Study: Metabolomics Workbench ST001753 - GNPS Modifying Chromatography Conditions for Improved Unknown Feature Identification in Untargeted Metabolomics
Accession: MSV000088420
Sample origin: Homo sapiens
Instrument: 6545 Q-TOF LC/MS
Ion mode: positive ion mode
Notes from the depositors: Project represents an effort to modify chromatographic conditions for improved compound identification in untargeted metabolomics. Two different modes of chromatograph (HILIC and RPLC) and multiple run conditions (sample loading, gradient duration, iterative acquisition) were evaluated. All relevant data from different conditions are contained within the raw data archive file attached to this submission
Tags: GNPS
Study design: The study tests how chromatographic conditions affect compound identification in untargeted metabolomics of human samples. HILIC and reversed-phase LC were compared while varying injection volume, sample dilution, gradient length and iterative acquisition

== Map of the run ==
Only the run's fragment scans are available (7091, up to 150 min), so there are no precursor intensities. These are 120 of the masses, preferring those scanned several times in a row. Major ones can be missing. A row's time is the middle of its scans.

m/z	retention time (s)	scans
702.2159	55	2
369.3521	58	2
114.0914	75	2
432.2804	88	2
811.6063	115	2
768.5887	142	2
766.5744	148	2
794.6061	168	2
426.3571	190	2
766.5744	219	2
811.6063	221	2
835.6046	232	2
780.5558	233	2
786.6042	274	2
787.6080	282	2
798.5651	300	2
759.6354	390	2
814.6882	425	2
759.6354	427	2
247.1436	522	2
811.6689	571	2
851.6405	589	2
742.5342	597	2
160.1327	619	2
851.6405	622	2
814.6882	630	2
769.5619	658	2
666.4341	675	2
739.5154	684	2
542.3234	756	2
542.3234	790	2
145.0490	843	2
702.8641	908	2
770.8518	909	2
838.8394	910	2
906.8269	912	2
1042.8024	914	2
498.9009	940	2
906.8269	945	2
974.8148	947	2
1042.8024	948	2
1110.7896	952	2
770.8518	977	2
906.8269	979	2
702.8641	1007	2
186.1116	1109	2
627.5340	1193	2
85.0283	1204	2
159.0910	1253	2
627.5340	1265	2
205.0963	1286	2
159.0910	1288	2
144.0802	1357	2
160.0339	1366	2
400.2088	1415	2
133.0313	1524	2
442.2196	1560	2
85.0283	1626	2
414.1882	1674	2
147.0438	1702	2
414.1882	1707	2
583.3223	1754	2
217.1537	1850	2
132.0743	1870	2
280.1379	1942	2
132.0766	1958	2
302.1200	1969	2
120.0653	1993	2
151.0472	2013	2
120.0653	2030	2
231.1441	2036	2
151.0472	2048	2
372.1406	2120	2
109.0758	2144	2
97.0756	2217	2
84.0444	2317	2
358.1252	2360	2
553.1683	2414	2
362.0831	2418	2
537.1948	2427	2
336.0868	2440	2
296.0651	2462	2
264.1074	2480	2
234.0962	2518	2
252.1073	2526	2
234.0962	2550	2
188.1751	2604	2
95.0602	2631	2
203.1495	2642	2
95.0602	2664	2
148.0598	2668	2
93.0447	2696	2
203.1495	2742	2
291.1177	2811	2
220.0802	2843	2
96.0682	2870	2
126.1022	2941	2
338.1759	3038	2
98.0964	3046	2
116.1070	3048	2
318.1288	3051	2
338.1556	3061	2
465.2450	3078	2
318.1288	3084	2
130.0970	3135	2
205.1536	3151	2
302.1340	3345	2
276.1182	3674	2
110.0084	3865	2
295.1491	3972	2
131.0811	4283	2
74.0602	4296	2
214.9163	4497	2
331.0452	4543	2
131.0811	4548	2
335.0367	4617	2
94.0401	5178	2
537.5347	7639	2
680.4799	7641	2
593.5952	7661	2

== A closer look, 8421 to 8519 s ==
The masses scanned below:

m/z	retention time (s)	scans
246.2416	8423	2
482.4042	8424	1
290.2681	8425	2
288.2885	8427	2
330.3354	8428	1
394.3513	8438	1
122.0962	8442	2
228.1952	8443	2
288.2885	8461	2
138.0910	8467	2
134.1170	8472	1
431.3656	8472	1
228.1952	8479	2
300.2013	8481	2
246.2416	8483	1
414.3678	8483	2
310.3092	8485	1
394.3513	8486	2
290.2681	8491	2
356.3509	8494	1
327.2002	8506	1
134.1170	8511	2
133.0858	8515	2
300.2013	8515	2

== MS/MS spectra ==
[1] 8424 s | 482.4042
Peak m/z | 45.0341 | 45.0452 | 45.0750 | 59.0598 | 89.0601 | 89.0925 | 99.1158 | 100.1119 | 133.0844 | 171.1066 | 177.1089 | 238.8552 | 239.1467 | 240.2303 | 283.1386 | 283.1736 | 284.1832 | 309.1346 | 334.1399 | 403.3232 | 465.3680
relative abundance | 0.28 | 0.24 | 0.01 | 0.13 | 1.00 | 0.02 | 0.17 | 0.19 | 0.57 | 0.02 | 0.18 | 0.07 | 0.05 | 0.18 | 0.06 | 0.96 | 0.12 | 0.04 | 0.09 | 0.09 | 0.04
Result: By mass alone: 100.1119 C6H14N+, 99.1158 C7H15+, 89.0601 C4H9O2+, 59.0598 C2H7N2+, 45.0341 C2H5O+.

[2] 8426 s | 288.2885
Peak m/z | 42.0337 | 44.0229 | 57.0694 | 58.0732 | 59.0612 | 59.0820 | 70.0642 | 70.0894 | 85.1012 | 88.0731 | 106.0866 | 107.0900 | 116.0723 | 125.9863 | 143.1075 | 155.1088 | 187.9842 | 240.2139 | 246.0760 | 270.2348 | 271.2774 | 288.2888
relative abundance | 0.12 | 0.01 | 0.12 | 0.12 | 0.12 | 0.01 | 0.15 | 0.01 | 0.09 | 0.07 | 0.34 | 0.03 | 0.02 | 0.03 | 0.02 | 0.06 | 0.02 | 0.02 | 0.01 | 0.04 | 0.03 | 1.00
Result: C17H38NO2+; most likely C17H37NO2 as [M+H]+. No structure assigned.
Ranked candidates for C17H34O2 [M+NH4]+: Methyl hexadecanoate, CCCCCCCCCCCCCCCC(=O)OC: 13%; FA 17:0, CCCCCCCCCCCCCCCCC(=O)O: 5%; none of these: 82%
Peaks: 288.2888 C17H38NO2+ (precursor); 143.1075 C8H15O2+; 106.0866 C4H12NO2+; 85.1012 C6H13+; 70.0642 C4H8N+; 57.0694 C4H9+; 42.0337 C2H4N+

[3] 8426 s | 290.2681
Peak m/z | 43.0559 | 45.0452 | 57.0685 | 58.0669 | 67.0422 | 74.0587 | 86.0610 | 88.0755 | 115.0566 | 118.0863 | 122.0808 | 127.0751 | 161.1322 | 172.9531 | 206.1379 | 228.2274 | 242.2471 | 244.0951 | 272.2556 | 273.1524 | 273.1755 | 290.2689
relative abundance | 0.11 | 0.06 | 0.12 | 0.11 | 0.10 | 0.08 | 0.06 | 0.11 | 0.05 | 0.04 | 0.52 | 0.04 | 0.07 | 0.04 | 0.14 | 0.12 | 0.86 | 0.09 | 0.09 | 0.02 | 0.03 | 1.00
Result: Ion formula C16H36NO3+; adduct and structure open. This scan alone may not settle the call.
Ranked candidates for C16H32O3 [M+NH4]+: hydroxyhexadecanoate, CCCCCCCCCCCCCCC(O)C(=O)O: 11%; none of these: 89%
Peaks: 290.2689 C16H36NO3+ (precursor); 242.2471 C15H32NO+; 127.0751 C7H11O2+; 122.0808 C4H12NO3+; 118.0863 C5H12NO2+; 88.0755 C4H10NO+; 86.0610 C4H8NO+; 74.0587 C3H8NO+

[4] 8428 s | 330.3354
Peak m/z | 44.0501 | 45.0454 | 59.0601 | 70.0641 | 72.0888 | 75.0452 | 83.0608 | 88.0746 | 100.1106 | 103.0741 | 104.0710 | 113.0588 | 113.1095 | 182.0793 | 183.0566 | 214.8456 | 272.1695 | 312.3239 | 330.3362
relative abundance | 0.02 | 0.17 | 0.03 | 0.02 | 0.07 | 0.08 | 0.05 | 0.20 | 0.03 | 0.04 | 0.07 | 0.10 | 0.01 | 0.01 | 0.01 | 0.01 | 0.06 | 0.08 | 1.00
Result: Ion formula probably C20H44NO2+.
Peaks: 330.3362 C20H44NO2+ (precursor); 312.3239 C20H42NO+; 104.0710 C4H10NO2+; 103.0741 C5H11O2+; 88.0746 C4H10NO+; 75.0452 C3H7O2+; 70.0641 C4H8N+; 44.0501 C2H6N+

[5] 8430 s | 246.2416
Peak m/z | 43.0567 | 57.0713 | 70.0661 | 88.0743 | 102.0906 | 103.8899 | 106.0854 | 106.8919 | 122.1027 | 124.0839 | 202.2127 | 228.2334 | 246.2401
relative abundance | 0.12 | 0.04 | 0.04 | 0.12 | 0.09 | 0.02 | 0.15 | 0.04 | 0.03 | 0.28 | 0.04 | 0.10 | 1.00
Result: By mass alone: 106.0854 C4H12NO2+.

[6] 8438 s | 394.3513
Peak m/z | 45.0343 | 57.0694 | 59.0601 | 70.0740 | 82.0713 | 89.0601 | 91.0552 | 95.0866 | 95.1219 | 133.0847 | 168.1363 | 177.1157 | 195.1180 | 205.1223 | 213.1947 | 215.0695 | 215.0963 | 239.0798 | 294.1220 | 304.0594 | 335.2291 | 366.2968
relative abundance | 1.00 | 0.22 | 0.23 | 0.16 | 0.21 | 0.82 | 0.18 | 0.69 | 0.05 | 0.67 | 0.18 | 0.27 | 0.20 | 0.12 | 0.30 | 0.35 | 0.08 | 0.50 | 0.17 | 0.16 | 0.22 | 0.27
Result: Ion formula probably C21H48NO5+. This spectrum alone may not be enough to confirm it.
Peaks: 95.0866 C7H11+; 91.0552 C7H7+; 57.0694 C4H9+; 45.0343 C2H5O+

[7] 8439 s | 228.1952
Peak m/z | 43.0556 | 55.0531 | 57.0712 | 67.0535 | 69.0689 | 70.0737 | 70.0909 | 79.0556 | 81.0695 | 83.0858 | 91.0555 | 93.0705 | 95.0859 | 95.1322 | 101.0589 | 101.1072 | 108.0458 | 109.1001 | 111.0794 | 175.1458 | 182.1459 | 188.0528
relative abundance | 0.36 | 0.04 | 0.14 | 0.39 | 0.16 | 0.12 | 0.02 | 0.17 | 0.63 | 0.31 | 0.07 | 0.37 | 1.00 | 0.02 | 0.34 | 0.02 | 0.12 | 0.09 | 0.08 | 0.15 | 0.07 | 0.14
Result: Ion formula C13H26NO2+; adduct and structure open. Class: Prenol lipids.
Peaks: 111.0794 C7H11O+; 109.1001 C8H13+; 101.0589 C5H9O2+; 95.0859 C7H11+; 93.0705 C7H9+; 83.0858 C6H11+; 81.0695 C6H9+; 69.0689 C5H9+; 67.0535 C5H7+

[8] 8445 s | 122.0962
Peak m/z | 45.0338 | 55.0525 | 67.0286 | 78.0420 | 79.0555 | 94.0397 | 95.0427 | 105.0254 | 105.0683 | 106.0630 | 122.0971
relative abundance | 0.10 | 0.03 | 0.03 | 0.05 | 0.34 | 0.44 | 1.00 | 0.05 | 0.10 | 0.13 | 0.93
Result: Ion formula C8H12N+; adduct and structure open. This scan alone may not settle the call.

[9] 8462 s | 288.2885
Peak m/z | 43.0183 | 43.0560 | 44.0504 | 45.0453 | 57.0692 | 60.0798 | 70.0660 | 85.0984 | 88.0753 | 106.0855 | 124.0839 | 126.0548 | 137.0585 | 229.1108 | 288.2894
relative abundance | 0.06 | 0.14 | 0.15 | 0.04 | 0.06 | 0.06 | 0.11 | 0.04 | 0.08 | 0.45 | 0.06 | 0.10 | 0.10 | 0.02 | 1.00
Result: Ion formula probably C17H38NO2+.
Peaks: 288.2894 C17H38NO2+ (precursor); 57.0692 C4H9+; 43.0183 C2H3O+

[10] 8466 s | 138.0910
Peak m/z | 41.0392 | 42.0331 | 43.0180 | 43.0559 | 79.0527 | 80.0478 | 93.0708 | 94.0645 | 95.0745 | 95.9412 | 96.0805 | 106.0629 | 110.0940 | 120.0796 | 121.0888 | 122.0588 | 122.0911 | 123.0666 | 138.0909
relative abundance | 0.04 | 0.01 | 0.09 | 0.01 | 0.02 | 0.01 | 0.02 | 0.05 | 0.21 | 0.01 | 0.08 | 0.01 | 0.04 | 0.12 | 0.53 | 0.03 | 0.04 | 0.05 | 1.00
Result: C8H12NO+; most likely C8H11NO as [M+H]+. No structure assigned.
Ranked candidates: 2,4,6-Trimethylpyridine 1-oxide, Cc1cc(C)[n+]([O-])c(C)c1 as [M+H]+: 25%; 1-hydroxy-2,4,5-trimethylpyridin-1-ium, Cc1cc(C)[n+](O)cc1C as [M]+: 13%; 1-hydroxy-2,3,6-trimethylpyridin-1-ium, Cc1ccc(C)[n+](O)c1C as [M]+: 9%; 1-hydroxy-2,3,4-trimethylpyridin-1-ium, Cc1cc[n+](O)c(C)c1C as [M]+: 7%; 2,3,5-trimethyl-1-oxidopyridin-1-ium, Cc1cc(C)c(C)[n+]([O-])c1 as [M+H]+: 4%; none of these: 42%
Peaks: 138.0909 C8H12NO+ (precursor); 122.0588 C7H8NO+; 121.0888 C8H11N+•; 120.0796 C8H10N+; 94.0645 C6H8N+; 43.0180 C2H3O+; 41.0392 C3H5+

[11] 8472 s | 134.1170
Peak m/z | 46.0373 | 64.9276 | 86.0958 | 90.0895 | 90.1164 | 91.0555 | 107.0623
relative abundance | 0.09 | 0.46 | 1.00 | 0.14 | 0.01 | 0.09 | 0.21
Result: Ion formula probably C6H16NO2+. This spectrum alone may not be enough to confirm it.
Peaks: 86.0958 C5H12N+

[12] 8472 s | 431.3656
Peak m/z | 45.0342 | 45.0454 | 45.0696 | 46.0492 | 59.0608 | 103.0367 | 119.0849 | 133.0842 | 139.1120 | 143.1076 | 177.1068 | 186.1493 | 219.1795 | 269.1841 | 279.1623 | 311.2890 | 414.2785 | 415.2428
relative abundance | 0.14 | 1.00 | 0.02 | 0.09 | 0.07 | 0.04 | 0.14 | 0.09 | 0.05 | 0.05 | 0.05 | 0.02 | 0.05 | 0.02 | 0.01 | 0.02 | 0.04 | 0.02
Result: By mass alone: 59.0608 C2H7N2+, 45.0342 C2H5O+. Formula candidates: C27H47N2O2+, score 0.08.

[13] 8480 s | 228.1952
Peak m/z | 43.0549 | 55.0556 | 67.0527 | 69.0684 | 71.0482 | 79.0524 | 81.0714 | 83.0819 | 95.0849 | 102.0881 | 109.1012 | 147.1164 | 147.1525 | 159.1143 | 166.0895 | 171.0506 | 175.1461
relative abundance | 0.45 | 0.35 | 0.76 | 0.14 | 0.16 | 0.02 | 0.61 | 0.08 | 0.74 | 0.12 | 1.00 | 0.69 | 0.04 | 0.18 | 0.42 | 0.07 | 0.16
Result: Ion formula C13H26NO2+; adduct and structure open. This scan alone may not settle the call.
Peaks: 147.1164 C11H15+; 109.1012 C8H13+; 95.0849 C7H11+; 71.0482 C4H7O+; 43.0549 C3H7+

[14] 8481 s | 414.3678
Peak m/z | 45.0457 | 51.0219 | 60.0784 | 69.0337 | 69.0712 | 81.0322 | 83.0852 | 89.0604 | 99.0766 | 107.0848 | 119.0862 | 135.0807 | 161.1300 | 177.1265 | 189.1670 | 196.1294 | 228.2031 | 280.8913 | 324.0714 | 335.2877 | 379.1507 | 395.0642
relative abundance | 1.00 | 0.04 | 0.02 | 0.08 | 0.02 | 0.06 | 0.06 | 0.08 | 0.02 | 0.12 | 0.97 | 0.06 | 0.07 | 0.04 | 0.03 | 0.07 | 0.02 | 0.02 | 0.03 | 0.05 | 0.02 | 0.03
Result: By mass alone: 119.0862 C9H11+, 89.0604 C4H9O2+, 83.0852 C6H11+. Formula candidates: C23H48N3O3+, score 0.46.

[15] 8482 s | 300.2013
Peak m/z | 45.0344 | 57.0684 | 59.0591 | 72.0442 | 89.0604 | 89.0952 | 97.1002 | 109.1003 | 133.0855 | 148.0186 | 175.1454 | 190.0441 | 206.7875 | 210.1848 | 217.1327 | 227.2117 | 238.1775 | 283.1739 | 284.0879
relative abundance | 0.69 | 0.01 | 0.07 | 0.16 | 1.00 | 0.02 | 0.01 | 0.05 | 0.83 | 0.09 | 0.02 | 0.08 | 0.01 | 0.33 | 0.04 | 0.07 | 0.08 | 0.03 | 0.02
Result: [M+NH4]+ of C12H26O7, probably Hexaethylene glycol, OCCOCCOCCOCCOCCOCCO.
Ranked candidates for C12H26O7 [M+NH4]+: Hexaethylene glycol, OCCOCCOCCOCCOCCOCCO: 87%; none of these: 13%
Peaks: 133.0855 C6H13O3+ (*CCOCCOCCO); 109.1003 C8H13+; 89.0604 C4H9O2+ (*CCOCCO); 45.0344 C2H5O+

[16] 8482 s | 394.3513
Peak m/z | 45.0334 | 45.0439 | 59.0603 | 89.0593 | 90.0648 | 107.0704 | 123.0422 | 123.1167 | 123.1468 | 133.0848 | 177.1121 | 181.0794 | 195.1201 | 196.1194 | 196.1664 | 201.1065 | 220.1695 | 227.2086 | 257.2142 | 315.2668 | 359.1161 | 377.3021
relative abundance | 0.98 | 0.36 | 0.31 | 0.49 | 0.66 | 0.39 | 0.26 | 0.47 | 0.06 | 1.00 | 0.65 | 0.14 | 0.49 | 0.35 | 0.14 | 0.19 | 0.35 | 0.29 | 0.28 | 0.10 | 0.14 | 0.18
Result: By mass alone: 123.1167 C9H15+, 107.0704 C4H11O3+, 89.0593 C4H9O2+, 59.0603 C2H7N2+, 45.0334 C2H5O+.

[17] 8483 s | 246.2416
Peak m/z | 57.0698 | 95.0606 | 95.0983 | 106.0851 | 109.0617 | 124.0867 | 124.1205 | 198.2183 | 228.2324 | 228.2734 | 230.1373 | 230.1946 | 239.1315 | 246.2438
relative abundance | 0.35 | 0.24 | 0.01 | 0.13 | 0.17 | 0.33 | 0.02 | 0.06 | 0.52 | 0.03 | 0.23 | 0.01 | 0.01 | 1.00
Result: Ion formula probably C14H32NO2+.

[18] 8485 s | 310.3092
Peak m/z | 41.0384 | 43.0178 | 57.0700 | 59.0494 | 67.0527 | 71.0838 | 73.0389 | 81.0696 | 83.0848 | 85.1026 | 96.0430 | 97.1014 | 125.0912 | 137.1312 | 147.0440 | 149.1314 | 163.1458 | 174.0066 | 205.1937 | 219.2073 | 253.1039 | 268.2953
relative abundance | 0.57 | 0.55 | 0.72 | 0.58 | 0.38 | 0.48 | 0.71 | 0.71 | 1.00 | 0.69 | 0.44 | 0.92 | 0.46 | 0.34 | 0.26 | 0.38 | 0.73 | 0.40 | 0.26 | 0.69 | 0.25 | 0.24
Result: Ion formula probably C20H40NO+.

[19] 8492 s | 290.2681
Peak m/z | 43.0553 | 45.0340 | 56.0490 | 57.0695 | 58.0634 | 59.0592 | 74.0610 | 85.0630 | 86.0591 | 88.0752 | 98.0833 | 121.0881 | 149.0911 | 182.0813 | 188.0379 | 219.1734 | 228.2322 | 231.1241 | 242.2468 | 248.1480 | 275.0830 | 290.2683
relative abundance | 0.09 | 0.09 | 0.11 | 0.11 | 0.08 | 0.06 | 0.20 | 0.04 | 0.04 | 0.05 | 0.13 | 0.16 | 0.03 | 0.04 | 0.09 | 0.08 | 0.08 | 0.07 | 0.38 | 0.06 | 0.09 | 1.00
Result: Ion formula probably C16H36NO3+.
Ranked candidates for C16H32O3 [M+NH4]+: 16-hydroxypalmitic acid, O=C(O)CCCCCCCCCCCCCCCO: 22%; none of these: 78%
Peaks: 290.2683 C16H36NO3+ (precursor); 242.2468 C15H32NO+; 228.2322 C14H30NO+; 88.0752 C4H10NO+; 86.0591 C4H8NO+; 74.0610 C3H8NO+; 57.0695 C4H9+; 56.0490 C3H6N+; 45.0340 C2H5O+; 43.0553 C3H7+

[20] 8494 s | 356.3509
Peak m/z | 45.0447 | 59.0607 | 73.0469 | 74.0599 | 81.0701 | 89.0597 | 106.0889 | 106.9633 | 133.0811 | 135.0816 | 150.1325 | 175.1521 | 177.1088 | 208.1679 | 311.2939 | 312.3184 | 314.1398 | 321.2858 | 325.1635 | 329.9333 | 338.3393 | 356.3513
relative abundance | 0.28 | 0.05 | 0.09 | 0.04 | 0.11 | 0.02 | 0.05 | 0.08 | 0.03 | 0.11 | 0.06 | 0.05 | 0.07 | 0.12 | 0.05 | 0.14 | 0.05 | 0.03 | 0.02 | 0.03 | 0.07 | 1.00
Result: Mass differences fit H2O to 338.3393, C2H7N to 311.2939. By mass alone: 89.0597 C4H9O2+, 81.0701 C6H9+, 74.0599 C3H8NO+, 59.0607 C2H7N2+.

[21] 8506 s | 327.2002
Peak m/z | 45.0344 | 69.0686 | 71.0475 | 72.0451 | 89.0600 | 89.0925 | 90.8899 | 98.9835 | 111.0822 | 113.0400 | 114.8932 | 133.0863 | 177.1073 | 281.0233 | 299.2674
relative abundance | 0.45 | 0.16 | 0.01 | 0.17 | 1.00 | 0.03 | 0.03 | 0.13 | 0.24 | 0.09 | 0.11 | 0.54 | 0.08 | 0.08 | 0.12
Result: [M+H]+ of C14H30O8, probably heptaethylene glycol, OCCOCCOCCOCCOCCOCCOCCO. Class: Organooxygen compounds. This scan alone may not settle the call.
Ranked candidates for C14H30O8 [M+H]+: heptaethylene glycol, OCCOCCOCCOCCOCCOCCOCCO: 82%; none of these: 18%
Peaks: 133.0863 C6H13O3+ (*CCOCCOCCO); 89.0600 C4H9O2+ (*CCOCCO); 69.0686 C5H9+; 45.0344 C2H5O+

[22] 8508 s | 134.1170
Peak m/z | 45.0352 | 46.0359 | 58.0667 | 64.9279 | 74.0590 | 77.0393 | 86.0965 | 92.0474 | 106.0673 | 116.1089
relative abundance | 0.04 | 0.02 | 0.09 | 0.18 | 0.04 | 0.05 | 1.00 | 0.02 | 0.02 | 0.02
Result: Ion formula probably C6H16NO2+. This spectrum alone may not be enough to confirm it.
Peaks: 86.0965 C5H12N+

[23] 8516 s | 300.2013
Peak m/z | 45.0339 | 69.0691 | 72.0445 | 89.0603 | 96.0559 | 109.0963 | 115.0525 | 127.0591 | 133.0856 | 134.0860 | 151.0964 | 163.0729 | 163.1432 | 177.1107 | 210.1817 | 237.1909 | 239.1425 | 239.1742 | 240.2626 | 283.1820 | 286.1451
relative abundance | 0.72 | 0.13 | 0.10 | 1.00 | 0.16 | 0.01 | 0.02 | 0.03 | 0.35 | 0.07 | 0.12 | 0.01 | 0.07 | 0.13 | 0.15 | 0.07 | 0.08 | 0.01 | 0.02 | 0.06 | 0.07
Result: [M+NH4]+ of C12H26O7, probably Hexaethylene glycol, OCCOCCOCCOCCOCCOCCO.
Ranked candidates for C12H26O7 [M+NH4]+: Hexaethylene glycol, OCCOCCOCCOCCOCCOCCO: 87%; none of these: 13%
Peaks: 151.0964 C6H15O4+ (*OCCOCCOCCO); 133.0856 C6H13O3+ (*CCOCCOCCO); 89.0603 C4H9O2+ (*CCOCCO); 69.0691 C5H9+; 45.0339 C2H5O+

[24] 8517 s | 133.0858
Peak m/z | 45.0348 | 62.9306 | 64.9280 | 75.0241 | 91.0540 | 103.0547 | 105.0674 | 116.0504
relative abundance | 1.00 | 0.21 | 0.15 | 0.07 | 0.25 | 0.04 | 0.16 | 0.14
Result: Ion formula probably C6H13O3+. May be an in-source fragment.

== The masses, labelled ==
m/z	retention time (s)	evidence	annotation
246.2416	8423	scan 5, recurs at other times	unknown (perhaps background, or a peak's tail)
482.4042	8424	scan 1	unknown
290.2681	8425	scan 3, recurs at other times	probably C16H36NO3+ (perhaps background, or a peak's tail)
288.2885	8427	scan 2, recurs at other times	probably C17H37NO2 [M+H]+ (perhaps background, or a peak's tail)
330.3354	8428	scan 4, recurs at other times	tentatively C20H44NO2+ (perhaps background, or a peak's tail)
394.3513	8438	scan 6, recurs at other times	tentatively C21H48NO5+ (perhaps background, or a peak's tail)
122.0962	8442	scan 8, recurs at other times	probably C8H12N+ (perhaps background, or a peak's tail)
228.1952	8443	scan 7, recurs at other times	C13H26NO2+ (perhaps background, or a peak's tail)
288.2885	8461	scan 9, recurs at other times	tentatively C17H38NO2+ (perhaps background, or a peak's tail)
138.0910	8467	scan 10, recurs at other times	probably C8H11NO [M+H]+ (perhaps background, or a peak's tail)
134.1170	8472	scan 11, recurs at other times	tentatively C6H16NO2+ (perhaps background, or a peak's tail)
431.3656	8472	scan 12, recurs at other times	unknown (perhaps background, or a peak's tail)
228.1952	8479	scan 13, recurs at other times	probably C13H26NO2+ (perhaps background, or a peak's tail)
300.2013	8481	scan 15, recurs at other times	likely Hexaethylene glycol, C12H26O7 [M+NH4]+, usually a lab contaminant (perhaps background, or a peak's tail)
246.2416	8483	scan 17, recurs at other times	tentatively C14H32NO2+ (perhaps background, or a peak's tail)
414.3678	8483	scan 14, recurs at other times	unknown (perhaps background, or a peak's tail)
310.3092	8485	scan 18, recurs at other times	tentatively C20H40NO+ (perhaps background, or a peak's tail)
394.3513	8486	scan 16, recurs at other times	unknown (perhaps background, or a peak's tail)
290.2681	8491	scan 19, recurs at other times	tentatively C16H36NO3+ (perhaps background, or a peak's tail)
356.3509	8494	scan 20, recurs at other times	unknown (perhaps background, or a peak's tail)
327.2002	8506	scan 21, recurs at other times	likely heptaethylene glycol, C14H30O8 [M+H]+, usually a lab contaminant (perhaps background, or a peak's tail)
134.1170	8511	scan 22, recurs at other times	tentatively C6H16NO2+ (perhaps background, or a peak's tail)
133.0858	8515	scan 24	tentatively C6H13O3+
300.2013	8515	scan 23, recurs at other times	likely Hexaethylene glycol, C12H26O7 [M+NH4]+, usually a lab contaminant (perhaps background, or a peak's tail)